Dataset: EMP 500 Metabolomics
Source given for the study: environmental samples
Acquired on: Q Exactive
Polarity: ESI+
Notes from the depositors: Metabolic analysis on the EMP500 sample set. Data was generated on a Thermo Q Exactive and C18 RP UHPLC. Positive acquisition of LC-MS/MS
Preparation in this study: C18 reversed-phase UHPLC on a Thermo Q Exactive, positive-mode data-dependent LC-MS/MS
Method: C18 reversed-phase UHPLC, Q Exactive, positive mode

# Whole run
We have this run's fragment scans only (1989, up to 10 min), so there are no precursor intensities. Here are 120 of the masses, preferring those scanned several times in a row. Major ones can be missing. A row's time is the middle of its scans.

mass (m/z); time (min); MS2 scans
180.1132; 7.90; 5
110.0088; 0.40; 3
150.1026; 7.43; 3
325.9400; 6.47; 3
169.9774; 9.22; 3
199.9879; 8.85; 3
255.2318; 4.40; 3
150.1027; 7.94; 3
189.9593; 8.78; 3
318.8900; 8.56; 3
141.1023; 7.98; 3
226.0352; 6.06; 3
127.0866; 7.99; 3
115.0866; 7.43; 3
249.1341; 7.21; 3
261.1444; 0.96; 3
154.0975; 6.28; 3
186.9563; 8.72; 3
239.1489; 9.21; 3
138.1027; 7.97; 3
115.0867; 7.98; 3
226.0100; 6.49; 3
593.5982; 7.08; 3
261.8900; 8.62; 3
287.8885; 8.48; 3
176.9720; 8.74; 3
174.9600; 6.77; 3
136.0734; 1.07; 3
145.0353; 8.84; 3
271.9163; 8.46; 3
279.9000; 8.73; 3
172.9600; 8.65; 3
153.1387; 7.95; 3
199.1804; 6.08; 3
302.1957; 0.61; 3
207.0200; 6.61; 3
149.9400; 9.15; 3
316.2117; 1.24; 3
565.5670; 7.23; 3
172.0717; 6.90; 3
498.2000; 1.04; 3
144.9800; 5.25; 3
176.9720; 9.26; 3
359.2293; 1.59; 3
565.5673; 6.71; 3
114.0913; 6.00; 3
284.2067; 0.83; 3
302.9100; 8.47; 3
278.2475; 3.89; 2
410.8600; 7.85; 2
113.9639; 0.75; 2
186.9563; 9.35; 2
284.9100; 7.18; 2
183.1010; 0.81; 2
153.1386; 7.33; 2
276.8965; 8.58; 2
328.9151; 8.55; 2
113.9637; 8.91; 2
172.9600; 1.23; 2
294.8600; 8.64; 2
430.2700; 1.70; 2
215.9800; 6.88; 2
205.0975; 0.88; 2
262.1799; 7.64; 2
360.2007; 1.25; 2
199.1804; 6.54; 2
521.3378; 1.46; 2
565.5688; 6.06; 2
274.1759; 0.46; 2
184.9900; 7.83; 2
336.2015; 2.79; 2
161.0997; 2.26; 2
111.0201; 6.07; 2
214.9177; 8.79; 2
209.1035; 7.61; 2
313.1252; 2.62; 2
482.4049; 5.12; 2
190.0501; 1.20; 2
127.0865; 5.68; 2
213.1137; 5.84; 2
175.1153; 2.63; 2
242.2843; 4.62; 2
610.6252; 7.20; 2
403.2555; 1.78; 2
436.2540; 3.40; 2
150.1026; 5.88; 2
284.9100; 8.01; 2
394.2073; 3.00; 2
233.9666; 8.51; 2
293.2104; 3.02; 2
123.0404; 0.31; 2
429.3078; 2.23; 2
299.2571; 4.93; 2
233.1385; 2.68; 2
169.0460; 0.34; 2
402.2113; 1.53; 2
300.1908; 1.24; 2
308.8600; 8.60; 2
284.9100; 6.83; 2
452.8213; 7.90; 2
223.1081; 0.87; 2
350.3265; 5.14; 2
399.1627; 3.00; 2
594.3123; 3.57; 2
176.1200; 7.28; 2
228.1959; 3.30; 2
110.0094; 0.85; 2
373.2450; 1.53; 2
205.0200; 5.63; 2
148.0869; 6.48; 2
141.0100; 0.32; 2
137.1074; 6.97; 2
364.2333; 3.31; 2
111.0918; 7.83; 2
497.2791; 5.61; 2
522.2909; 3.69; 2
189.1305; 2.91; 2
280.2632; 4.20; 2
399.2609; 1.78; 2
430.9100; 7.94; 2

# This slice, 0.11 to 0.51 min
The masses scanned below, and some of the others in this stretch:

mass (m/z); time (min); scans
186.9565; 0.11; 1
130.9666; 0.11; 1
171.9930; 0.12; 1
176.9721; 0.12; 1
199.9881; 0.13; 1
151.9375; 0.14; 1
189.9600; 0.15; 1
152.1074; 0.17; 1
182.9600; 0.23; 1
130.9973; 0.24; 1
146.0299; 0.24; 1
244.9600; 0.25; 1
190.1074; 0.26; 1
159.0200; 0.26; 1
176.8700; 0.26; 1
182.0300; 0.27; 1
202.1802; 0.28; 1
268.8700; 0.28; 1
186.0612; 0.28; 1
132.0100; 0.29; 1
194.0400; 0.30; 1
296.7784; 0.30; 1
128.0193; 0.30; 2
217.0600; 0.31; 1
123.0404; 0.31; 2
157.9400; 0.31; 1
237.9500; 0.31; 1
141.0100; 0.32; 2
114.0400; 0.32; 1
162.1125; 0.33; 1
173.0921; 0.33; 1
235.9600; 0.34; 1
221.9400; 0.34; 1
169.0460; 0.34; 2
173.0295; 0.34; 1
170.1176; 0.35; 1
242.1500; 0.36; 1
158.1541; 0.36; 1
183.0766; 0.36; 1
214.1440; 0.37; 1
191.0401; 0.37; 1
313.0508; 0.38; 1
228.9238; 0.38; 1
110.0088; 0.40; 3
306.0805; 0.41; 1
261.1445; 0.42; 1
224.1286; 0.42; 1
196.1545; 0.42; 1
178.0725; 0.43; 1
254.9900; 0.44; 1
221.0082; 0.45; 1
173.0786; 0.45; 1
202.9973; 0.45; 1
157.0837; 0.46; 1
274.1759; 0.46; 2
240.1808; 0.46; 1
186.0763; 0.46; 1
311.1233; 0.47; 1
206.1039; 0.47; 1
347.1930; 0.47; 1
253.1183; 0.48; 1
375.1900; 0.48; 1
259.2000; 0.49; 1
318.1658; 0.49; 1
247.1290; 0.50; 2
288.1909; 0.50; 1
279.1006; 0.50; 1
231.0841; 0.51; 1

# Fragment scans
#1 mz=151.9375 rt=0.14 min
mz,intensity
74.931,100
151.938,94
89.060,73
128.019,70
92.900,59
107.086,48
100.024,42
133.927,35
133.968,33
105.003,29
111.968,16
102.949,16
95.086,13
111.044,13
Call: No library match. No confident formula. Mass differences fit H2O to 133.927.

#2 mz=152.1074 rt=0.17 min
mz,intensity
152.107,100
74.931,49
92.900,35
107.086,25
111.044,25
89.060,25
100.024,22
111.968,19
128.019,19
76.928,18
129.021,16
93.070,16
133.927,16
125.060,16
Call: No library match. No confident formula. Mass differences fit CH3NO to 107.086. Fragments with one fitting formula: 107.086 C8H11+, 93.070 C7H9+.

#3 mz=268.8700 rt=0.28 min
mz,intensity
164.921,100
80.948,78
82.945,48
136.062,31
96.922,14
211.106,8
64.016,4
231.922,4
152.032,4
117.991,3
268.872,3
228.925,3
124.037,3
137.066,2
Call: Reads as inorganic or metal-containing ion.

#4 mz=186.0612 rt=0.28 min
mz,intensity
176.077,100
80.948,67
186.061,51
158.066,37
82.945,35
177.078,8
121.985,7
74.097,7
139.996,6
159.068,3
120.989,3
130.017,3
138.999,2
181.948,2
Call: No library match. No confident formula. Mass differences fit CO to 158.066.

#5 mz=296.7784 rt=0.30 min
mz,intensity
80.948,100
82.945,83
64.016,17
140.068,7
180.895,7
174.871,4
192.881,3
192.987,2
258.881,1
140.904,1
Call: Reads as inorganic or metal-containing ion.

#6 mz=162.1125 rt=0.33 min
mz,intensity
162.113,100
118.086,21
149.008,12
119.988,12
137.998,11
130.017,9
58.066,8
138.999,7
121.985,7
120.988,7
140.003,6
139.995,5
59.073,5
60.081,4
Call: C7H16NO3+; most likely C7H16NO3 as [M]+. No structure assigned.

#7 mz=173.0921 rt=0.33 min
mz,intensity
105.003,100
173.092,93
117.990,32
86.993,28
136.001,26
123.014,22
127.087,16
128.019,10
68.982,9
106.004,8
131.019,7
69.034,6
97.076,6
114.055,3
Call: Tentative composition C7H13N2O3+. This ion alone may not settle the call. Much of the strong signal is not assigned to this ion.

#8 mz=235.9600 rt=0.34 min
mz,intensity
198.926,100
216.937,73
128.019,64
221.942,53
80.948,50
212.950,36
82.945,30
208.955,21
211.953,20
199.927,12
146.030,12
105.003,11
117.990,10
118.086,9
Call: Reads as inorganic or metal-containing ion.

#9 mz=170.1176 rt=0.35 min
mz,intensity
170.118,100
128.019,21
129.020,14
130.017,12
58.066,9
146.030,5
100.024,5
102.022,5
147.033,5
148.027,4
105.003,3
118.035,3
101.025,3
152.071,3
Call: Tentative composition C9H16NO2+.

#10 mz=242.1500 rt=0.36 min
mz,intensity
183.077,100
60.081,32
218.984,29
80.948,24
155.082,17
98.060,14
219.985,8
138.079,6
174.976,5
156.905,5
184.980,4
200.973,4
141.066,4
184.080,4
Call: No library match. Tentative formulas, best first: C11H20N3O3+ 0.14. Mass differences fit C3H9N to 183.077. Fragments with one fitting formula: 60.081 C3H10N+.

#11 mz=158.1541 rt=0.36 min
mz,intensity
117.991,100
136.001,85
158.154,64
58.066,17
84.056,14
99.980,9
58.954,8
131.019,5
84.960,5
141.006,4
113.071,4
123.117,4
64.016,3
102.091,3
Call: Tentative composition C9H20NO+. Much of the strong signal is not assigned to this ion.

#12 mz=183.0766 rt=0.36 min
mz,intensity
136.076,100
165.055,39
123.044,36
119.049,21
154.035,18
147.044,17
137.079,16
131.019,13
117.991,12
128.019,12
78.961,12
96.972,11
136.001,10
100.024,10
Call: Tentative composition C8H11N2O3+. The call may need more than this one scan.

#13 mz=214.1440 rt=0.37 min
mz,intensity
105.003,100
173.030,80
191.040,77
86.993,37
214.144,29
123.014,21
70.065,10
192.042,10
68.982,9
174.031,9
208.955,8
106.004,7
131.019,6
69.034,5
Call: Tentative composition C11H20NO3+. This ion alone may not settle the call. Much of the strong signal is not assigned to this ion.

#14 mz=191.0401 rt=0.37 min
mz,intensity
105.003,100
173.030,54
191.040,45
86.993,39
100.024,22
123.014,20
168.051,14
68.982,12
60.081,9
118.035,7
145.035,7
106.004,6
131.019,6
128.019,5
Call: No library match. No confident formula. Mass differences fit H2O to 173.030.

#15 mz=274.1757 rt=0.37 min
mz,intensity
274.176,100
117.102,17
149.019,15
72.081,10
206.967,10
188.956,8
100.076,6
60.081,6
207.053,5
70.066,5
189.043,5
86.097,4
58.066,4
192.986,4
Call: C12H24N3O4+; most likely C12H23N3O4 as [M+H]+. No structure assigned. This scan alone may not settle the call.
Annotated peaks: 58.066 C3H8N+; 60.081 C3H10N+; 70.066 C4H8N+; 72.081 C4H10N+; 86.097 C5H12N+; 100.076 C5H10NO+; 117.102 C5H13N2O+; 274.176 C12H24N3O4+ precursor

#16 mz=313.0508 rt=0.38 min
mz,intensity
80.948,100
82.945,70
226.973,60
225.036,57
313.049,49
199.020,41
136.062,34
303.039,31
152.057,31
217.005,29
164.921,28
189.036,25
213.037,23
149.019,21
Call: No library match. No confident formula.

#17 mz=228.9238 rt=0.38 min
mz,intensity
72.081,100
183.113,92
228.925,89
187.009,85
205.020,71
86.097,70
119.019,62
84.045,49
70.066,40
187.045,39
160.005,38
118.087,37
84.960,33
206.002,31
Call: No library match. No confident formula.

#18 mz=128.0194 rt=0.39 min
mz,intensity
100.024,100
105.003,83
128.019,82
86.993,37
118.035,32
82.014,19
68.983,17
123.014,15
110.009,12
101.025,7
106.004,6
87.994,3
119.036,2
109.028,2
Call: Likely magnesium adduct ion: MgC3H6NO3+.

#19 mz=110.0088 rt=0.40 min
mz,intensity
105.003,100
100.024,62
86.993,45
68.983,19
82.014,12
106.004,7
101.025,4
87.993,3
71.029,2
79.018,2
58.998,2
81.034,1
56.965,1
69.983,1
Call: Likely magnesium adduct ion: MgC3H4NO2+.

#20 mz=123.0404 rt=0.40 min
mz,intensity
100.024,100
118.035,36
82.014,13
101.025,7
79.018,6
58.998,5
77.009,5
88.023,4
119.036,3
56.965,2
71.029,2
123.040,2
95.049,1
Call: Likely magnesium adduct ion: MgC4H7N2O+.

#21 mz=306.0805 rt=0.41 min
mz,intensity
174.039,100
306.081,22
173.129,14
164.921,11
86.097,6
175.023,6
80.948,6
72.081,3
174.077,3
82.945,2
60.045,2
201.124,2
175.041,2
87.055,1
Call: Likely Guanosine, Nc1nc2c(ncn2C2OC(CO)C(O)C2O)c(=O)[nH]1 or a close isomer (C10H13N5O5, [M+Na]+). Class: Purine nucleosides.
Structure candidates for C10H13N5O5 [M+Na]+, most likely first: Guanosine, Nc1nc2c(ncn2C2OC(CO)C(O)C2O)c(=O)[nH]1, p=0.36; not listed, p=0.64
Annotated peaks: 174.039 C5H5N5NaO+; 175.023 C5H4N4NaO2+; 306.081 C10H13N5NaO5+ precursor

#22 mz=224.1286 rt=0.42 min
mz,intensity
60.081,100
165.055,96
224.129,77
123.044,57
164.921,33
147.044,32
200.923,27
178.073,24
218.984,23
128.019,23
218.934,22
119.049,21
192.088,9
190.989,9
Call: Tentative composition C12H18NO3+.
Annotated peaks: 60.081 C3H10N+; 119.049 C8H7O+; 123.044 C7H7O2+; 147.044 C9H7O2+; 165.055 C9H9O3+; 224.129 C12H18NO3+ precursor

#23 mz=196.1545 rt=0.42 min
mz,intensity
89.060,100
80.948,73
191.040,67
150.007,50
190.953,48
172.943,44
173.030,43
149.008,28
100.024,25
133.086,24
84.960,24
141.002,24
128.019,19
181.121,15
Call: The ion is C8H22NO4+. This scan alone may not settle the call. Much of the strong signal is not assigned to this ion.

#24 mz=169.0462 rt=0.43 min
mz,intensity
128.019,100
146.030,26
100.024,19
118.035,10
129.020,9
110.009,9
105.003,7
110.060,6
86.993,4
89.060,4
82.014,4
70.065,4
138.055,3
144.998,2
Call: Likely magnesium adduct ion: MgC5H9N2O3+. This scan alone may not settle the call.

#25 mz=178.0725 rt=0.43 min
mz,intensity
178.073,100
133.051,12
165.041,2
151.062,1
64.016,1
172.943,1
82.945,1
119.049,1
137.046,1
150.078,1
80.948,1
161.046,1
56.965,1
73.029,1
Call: Tentative composition C7H8N5O+. This ion alone may not settle the call.
Annotated peaks: 133.051 C6H5N4+; 137.046 C5H5N4O+; 150.078 C6H8N5+; 151.062 C6H7N4O+; 161.046 C7H5N4O+; 178.073 C7H8N5O+ precursor

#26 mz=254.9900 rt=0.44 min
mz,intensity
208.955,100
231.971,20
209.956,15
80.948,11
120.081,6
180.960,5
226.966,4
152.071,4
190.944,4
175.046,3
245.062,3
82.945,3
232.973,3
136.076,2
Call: Reads as inorganic or metal-containing ion.

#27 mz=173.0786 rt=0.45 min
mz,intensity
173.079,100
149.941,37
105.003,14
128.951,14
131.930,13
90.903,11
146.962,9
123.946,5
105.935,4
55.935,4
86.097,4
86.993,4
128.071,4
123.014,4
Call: Reads as inorganic or metal-containing ion.

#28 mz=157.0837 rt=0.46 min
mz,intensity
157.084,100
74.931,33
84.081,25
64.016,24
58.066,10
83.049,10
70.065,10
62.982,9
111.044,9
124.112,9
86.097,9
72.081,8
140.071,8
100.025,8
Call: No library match. No confident formula. Fragments with one fitting formula: 84.081 C5H10N+.

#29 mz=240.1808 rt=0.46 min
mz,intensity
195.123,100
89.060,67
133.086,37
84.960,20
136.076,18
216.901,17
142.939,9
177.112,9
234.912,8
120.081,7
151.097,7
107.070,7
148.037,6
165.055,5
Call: Tentatively 3,6,9,12-Tetraoxatetradecan-1-ol, CCOCCOCCOCCOCCO (C10H22O5, [M+NH4]+). Class: Organooxygen compounds.
Structure candidates for C10H22O5 [M+NH4]+, most likely first: 3,6,9,12-Tetraoxatetradecan-1-ol, CCOCCOCCOCCOCCO, p=0.69; not listed, p=0.31
Annotated peaks: 89.060 C4H9O2+; 107.070 C4H11O3+; 151.097 C6H15O4+; 177.112 C8H17O4+; 195.123 C8H19O5+

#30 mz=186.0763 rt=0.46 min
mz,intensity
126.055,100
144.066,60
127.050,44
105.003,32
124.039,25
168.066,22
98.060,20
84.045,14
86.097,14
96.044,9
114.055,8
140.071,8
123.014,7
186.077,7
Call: C8H12NO4+; most likely C8H11NO4 as [M+H]+. No structure assigned.
Annotated peaks: 84.045 C4H6NO+; 86.097 C5H12N+; 96.044 C5H6NO+; 98.060 C5H8NO+; 114.055 C5H8NO2+; 124.039 C6H6NO2+; 126.055 C6H8NO2+; 140.071 C7H10NO2+; 144.066 C6H10NO3+; 168.066 C8H10NO3+; 186.077 C8H12NO4+ precursor

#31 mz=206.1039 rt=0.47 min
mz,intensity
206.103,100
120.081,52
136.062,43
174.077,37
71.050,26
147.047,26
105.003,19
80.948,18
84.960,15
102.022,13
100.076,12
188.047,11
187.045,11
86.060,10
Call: Tentative composition C9H12N5O+. Class: Imidazopyrimidines. This scan alone may not settle the call.
Annotated peaks: 71.050 C4H7O+; 86.060 C4H8NO+; 100.076 C5H10NO+; 136.062 C5H6N5+; 174.077 C8H8N5+; 206.103 C9H12N5O+ precursor

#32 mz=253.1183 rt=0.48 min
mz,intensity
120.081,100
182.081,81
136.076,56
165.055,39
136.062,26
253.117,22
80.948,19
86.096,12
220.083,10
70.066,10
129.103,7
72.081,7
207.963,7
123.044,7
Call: Tentatively H-Phe-Ser-OH, NC(Cc1ccccc1)C(=O)NC(CO)C(=O)O or a related isomer (C12H16N2O4, [M+H]+). Class: Carboxylic acids and derivatives.
Structure candidates for C12H16N2O4 [M+H]+, most likely first: H-Phe-Ser-OH, NC(Cc1ccccc1)C(=O)NC(CO)C(=O)O, p=0.40; CC(N)C(=O)NC(Cc1ccc(O)cc1)C(=O)O, p=0.07; not listed, p=0.53
Annotated peaks: 70.066 C4H8N+; 72.081 C4H10N+; 86.096 C5H12N+; 120.081 C8H10N+; 123.044 C7H7O2+; 129.103 C6H13N2O+; 136.076 C8H10NO+; 165.055 C9H9O3+; 182.081 C9H12NO3+; 253.117 C12H17N2O4+ precursor

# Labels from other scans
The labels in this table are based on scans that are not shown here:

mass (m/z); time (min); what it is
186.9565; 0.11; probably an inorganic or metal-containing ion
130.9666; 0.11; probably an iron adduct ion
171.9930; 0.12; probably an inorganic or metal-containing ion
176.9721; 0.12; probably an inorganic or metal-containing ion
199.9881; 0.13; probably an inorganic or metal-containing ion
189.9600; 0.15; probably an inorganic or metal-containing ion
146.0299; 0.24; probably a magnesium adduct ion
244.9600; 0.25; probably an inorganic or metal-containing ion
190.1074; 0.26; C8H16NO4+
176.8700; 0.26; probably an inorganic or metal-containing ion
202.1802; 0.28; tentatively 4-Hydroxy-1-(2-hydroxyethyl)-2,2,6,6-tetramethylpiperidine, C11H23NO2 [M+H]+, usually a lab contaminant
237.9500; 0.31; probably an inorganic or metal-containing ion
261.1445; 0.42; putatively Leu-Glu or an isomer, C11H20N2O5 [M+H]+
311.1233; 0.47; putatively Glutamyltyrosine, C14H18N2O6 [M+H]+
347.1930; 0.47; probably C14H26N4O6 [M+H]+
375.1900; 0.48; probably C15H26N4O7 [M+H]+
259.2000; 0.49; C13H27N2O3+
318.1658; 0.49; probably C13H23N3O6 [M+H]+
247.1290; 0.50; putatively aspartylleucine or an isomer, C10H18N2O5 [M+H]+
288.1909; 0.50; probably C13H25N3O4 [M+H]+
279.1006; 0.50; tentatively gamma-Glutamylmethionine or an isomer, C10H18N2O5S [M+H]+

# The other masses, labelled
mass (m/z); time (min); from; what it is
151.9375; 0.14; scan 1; unknown
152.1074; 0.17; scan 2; unknown
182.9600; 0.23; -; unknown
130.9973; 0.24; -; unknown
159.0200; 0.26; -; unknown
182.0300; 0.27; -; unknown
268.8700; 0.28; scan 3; probably an inorganic or metal-containing ion
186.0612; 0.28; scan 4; unknown
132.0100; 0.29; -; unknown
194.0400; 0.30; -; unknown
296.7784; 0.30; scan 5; probably an inorganic or metal-containing ion
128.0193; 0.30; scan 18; probably a magnesium adduct ion
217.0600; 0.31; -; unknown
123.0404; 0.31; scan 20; probably a magnesium adduct ion
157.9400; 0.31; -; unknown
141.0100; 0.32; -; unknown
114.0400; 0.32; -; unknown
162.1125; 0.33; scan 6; probably C7H16NO3 [M]+
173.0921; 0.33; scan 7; tentatively C7H13N2O3+ (the spectrum may be mixed)
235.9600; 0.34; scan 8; probably an inorganic or metal-containing ion
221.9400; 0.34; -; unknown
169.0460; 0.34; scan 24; probably a magnesium adduct ion
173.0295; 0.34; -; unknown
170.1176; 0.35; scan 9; tentatively C9H16NO2+, in a PEG-type series, so probably a contaminant
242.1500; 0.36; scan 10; unknown
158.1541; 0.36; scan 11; tentatively C9H20NO+ (the spectrum may be mixed)
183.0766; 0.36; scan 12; tentatively C8H11N2O3+
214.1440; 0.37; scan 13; tentatively C11H20NO3+ (the spectrum may be mixed), in a PEG-type series, so probably a contaminant
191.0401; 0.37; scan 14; unknown
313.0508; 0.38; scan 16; unknown
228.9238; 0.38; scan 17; unknown
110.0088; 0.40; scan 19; probably a magnesium adduct ion
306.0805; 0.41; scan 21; likely Guanosine or an isomer, C10H13N5O5 [M+Na]+
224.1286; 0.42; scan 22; tentatively C12H18NO3+
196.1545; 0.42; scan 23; probably C8H22NO4+ (the spectrum may be mixed)
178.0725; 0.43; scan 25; tentatively C7H8N5O+
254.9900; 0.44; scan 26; probably an inorganic or metal-containing ion
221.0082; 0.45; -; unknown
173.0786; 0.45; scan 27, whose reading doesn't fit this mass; unknown
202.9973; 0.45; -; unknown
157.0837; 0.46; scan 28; unknown
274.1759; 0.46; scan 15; probably C12H23N3O4 [M+H]+
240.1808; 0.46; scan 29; tentatively 3,6,9,12-Tetraoxatetradecan-1-ol, C10H22O5 [M+NH4]+, usually a lab contaminant
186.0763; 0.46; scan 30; probably C8H11NO4 [M+H]+
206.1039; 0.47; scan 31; tentatively C9H12N5O+
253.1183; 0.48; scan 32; tentatively H-Phe-Ser-OH or an isomer, C12H16N2O4 [M+H]+
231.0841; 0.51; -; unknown